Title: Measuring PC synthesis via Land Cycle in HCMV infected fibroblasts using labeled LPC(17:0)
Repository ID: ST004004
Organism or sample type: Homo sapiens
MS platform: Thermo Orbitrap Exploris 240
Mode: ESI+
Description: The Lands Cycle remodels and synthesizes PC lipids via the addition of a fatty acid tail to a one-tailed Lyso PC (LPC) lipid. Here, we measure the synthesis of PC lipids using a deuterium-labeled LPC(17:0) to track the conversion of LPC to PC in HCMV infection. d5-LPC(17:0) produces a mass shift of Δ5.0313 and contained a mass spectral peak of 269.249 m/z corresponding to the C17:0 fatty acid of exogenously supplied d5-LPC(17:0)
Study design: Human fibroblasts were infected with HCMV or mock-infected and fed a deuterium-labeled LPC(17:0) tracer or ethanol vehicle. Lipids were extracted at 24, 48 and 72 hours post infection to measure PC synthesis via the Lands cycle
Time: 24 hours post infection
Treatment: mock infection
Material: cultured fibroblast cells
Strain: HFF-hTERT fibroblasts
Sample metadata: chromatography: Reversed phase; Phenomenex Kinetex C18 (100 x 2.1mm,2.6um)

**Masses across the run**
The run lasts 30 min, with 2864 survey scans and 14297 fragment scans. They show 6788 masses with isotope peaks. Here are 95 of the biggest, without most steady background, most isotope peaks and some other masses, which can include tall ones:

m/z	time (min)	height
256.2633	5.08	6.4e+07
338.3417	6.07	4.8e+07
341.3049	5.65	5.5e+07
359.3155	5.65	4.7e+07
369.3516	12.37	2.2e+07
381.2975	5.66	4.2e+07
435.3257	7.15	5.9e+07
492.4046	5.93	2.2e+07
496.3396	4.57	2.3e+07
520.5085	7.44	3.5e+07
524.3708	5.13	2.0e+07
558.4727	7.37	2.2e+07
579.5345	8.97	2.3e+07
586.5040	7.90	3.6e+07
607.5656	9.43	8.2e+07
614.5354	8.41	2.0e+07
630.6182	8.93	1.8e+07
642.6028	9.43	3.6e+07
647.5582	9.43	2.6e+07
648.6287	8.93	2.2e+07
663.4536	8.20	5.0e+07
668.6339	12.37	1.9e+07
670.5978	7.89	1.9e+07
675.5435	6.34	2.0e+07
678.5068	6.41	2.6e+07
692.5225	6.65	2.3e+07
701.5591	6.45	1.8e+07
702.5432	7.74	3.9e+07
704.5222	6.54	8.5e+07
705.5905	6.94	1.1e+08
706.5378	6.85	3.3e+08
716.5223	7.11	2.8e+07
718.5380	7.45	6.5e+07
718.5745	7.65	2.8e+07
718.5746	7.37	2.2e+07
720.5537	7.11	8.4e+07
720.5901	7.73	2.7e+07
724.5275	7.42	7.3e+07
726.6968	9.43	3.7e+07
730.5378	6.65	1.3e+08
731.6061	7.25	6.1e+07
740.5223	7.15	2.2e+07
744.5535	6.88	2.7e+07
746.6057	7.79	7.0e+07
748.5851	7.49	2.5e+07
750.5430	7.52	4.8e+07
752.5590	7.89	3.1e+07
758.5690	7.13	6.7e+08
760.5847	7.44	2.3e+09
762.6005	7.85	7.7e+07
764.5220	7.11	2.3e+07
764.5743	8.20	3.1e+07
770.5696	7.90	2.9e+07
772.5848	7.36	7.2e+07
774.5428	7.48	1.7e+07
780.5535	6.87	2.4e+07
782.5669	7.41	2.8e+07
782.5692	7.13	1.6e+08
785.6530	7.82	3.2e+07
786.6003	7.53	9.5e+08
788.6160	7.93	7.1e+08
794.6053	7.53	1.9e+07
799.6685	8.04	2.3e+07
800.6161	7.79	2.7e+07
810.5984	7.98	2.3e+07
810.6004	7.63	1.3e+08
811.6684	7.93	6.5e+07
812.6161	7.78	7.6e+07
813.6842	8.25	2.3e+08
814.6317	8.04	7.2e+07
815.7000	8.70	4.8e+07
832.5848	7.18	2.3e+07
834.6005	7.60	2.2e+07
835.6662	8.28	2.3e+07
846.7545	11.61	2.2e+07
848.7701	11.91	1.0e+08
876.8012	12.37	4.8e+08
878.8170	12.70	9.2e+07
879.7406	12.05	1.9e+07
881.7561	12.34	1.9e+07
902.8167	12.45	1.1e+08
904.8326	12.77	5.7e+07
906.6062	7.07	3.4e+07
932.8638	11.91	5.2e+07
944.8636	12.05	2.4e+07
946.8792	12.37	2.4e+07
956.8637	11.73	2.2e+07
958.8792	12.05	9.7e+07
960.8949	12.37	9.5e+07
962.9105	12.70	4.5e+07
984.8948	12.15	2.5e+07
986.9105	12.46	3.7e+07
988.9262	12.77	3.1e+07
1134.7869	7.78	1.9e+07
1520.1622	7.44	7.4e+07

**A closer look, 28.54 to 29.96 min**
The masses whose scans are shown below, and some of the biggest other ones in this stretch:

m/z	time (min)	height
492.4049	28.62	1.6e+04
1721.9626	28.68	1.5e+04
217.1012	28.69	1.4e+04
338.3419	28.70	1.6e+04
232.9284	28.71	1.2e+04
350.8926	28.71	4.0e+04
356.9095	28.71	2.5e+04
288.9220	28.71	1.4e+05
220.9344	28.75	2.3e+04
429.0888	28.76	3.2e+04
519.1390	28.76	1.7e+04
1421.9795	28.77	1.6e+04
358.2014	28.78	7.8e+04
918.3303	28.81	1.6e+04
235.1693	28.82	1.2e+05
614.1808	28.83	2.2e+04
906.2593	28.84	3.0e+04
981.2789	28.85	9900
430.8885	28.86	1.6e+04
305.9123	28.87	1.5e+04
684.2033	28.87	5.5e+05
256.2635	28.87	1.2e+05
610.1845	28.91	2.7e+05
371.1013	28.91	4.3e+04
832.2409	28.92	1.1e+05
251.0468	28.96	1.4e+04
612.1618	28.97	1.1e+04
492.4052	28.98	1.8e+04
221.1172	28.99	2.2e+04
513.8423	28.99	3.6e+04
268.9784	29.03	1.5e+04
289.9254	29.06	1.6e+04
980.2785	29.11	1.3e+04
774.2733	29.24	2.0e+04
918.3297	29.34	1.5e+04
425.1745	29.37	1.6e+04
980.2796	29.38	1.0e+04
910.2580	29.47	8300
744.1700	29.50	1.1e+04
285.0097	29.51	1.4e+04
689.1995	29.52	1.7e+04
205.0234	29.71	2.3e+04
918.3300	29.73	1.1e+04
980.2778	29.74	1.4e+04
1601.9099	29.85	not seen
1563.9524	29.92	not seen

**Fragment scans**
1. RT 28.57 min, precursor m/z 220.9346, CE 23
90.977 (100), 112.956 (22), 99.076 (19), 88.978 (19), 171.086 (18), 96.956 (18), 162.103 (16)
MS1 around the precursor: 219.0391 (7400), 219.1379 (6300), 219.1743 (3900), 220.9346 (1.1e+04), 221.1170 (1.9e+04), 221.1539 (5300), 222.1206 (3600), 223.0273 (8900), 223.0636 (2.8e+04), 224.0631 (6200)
Likely inorganic or metal-containing ion. (p = 0.65) The spectrum may be mixed.

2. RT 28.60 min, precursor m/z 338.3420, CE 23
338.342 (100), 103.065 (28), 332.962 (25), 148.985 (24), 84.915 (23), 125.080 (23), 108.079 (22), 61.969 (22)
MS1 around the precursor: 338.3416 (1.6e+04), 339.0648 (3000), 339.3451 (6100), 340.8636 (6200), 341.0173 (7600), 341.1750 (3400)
The ion is C22H44NO+. This scan alone may not settle the call. Much of the strong signal is not assigned to this ion.

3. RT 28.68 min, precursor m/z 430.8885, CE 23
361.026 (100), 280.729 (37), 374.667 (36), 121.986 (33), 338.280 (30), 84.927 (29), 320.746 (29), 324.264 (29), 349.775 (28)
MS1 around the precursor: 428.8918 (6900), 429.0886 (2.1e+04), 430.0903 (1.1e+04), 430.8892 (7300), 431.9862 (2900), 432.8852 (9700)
Likely inorganic or metal-containing ion. (p = 0.65)

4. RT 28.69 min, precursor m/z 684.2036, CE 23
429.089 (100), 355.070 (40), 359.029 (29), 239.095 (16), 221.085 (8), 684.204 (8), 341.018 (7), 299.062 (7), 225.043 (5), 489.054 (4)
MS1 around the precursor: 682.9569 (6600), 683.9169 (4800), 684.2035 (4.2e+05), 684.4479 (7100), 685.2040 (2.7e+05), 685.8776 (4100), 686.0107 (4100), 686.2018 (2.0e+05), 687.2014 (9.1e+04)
Likely siloxane background ion. (p = 0.95)

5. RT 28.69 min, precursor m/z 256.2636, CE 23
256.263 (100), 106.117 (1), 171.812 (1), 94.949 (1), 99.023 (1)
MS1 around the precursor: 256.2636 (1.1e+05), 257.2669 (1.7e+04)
Best ion formula, uncertain: C16H34NO+.

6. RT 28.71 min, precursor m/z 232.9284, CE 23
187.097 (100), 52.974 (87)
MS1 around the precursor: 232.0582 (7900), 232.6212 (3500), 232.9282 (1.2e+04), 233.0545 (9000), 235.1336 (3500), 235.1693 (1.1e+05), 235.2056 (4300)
Best ion formula, uncertain: C5H3ClNaO5S+. This ion alone may not settle the call. The spectrum may be mixed.

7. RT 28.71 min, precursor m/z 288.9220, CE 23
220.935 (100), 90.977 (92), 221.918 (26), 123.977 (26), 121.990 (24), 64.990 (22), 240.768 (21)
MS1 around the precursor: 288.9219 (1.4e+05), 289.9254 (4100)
Likely inorganic or metal-containing ion. (p = 0.65)

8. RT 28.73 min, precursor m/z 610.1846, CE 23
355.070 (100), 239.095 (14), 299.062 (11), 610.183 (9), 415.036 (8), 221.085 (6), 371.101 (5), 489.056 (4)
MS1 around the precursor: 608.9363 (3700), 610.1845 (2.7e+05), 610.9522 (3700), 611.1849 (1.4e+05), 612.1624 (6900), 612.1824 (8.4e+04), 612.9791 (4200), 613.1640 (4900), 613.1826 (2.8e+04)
Likely siloxane background ion. (p = 0.95)

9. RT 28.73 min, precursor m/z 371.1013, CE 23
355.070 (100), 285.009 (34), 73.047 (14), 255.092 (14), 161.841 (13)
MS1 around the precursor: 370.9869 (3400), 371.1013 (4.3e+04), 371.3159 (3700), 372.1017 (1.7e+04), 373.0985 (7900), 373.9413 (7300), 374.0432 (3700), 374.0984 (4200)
Likely siloxane background ion. This scan alone may not settle the call. (p = 0.93)

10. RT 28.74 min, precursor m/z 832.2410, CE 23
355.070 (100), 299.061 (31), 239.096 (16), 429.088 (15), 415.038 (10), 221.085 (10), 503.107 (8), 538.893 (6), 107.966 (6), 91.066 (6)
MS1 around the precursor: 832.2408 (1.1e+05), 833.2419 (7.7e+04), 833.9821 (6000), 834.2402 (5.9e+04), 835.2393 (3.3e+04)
Likely siloxane background ion. (p = 0.95)

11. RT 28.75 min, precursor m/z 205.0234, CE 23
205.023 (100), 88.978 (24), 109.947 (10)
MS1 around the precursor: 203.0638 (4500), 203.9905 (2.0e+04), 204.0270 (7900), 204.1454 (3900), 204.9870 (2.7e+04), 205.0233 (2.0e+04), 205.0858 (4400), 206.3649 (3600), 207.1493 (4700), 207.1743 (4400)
Likely inorganic or metal-containing ion. This scan alone may not settle the call. (p = 0.78) The spectrum may be mixed.

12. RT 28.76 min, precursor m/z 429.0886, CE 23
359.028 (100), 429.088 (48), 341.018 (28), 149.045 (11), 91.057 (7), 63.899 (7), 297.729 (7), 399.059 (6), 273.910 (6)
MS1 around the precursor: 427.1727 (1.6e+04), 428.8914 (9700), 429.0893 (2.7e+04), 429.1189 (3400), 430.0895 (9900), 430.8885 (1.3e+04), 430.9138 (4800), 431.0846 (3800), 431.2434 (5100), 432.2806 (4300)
Likely siloxane background ion. (p = 0.95)

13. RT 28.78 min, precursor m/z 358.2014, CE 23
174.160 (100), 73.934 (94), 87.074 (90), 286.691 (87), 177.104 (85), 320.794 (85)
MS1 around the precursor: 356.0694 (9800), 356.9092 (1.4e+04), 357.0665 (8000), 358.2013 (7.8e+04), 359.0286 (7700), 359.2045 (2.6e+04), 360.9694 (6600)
Best ion formula, uncertain: C21H28NO4+. This scan alone may not settle the call. Much of the strong signal is not assigned to this ion.

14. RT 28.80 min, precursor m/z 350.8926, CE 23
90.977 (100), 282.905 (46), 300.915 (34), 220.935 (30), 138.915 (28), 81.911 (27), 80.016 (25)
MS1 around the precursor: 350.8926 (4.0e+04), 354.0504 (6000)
Likely inorganic or metal-containing ion. (p = 0.80)

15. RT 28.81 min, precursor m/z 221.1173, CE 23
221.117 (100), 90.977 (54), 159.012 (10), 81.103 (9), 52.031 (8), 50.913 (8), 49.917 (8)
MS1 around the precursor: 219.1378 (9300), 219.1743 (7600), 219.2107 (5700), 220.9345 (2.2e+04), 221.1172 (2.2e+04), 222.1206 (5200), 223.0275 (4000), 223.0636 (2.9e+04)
Best ion formula, uncertain: C13H17O3+. May be an in-source fragment.

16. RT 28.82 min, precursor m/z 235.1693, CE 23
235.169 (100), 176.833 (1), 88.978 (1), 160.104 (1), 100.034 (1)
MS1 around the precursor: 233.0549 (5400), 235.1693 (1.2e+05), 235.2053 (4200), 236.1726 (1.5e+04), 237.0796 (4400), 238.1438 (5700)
The ion is C15H23O2+. This scan alone may not settle the call.

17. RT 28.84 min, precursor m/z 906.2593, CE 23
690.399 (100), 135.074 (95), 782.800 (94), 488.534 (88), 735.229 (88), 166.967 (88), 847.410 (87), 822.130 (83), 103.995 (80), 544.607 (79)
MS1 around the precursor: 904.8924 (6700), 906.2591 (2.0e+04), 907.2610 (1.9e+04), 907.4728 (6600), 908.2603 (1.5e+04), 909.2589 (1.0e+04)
Likely siloxane background ion. This scan alone may not settle the call. (p = 0.93)

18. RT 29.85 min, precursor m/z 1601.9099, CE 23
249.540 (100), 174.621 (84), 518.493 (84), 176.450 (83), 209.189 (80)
Best ion formula, uncertain: C82H139KNaO26+. This ion alone may not settle the call. Much of the strong signal is not assigned to this ion.

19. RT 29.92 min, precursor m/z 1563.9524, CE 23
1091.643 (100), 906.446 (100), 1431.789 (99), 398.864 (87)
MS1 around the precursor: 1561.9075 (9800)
Best ion formula, uncertain: C82H140NaO26+. Much of the strong signal is not assigned to this ion.

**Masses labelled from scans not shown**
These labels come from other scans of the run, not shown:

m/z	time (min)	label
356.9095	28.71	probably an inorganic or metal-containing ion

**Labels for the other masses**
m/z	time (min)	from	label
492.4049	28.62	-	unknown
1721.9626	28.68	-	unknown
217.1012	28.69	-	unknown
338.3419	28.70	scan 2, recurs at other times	probably C22H44NO+ (the spectrum may be mixed) (perhaps background, or a peak's tail)
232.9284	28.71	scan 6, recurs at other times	tentatively C5H3ClNaO5S+ (the spectrum may be mixed) (perhaps background, or a peak's tail)
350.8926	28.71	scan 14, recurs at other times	probably an inorganic or metal-containing ion (perhaps background, or a peak's tail)
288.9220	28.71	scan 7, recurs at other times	probably an inorganic or metal-containing ion (perhaps background, or a peak's tail)
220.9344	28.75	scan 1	probably an inorganic or metal-containing ion
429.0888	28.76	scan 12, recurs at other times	probably a siloxane background ion (perhaps background, or a peak's tail)
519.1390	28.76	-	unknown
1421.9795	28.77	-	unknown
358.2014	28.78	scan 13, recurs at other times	tentatively C21H28NO4+ (the spectrum may be mixed) (perhaps background, or a peak's tail)
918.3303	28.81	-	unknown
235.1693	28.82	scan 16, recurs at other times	probably C15H23O2+ (perhaps background, or a peak's tail)
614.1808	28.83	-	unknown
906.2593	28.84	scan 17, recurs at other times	probably a siloxane background ion (perhaps background, or a peak's tail)
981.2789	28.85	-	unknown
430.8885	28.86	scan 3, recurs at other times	probably an inorganic or metal-containing ion (perhaps background, or a peak's tail)
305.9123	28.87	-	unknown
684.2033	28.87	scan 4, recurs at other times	probably a siloxane background ion (perhaps background, or a peak's tail)
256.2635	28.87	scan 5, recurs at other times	tentatively C16H34NO+ (perhaps background, or a peak's tail)
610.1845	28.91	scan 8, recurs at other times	probably a siloxane background ion (perhaps background, or a peak's tail)
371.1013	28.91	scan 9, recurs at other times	probably a siloxane background ion (perhaps background, or a peak's tail)
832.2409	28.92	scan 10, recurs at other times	probably a siloxane background ion (perhaps background, or a peak's tail)
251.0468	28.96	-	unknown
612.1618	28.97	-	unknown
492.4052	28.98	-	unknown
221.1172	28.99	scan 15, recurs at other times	tentatively C13H17O3+ (perhaps background, or a peak's tail)
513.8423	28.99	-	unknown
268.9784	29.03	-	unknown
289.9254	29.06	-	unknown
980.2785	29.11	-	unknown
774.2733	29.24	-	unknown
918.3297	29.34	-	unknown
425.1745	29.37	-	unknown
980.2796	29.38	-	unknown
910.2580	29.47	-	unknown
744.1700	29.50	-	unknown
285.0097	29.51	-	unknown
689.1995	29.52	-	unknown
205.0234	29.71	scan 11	probably an inorganic or metal-containing ion
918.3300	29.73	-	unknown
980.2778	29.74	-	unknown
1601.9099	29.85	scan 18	tentatively C82H139KNaO26+ (the spectrum may be mixed) (not in the survey scan, so doubtful)
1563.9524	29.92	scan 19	tentatively C82H140NaO26+ (the spectrum may be mixed) (not in the survey scan, so doubtful)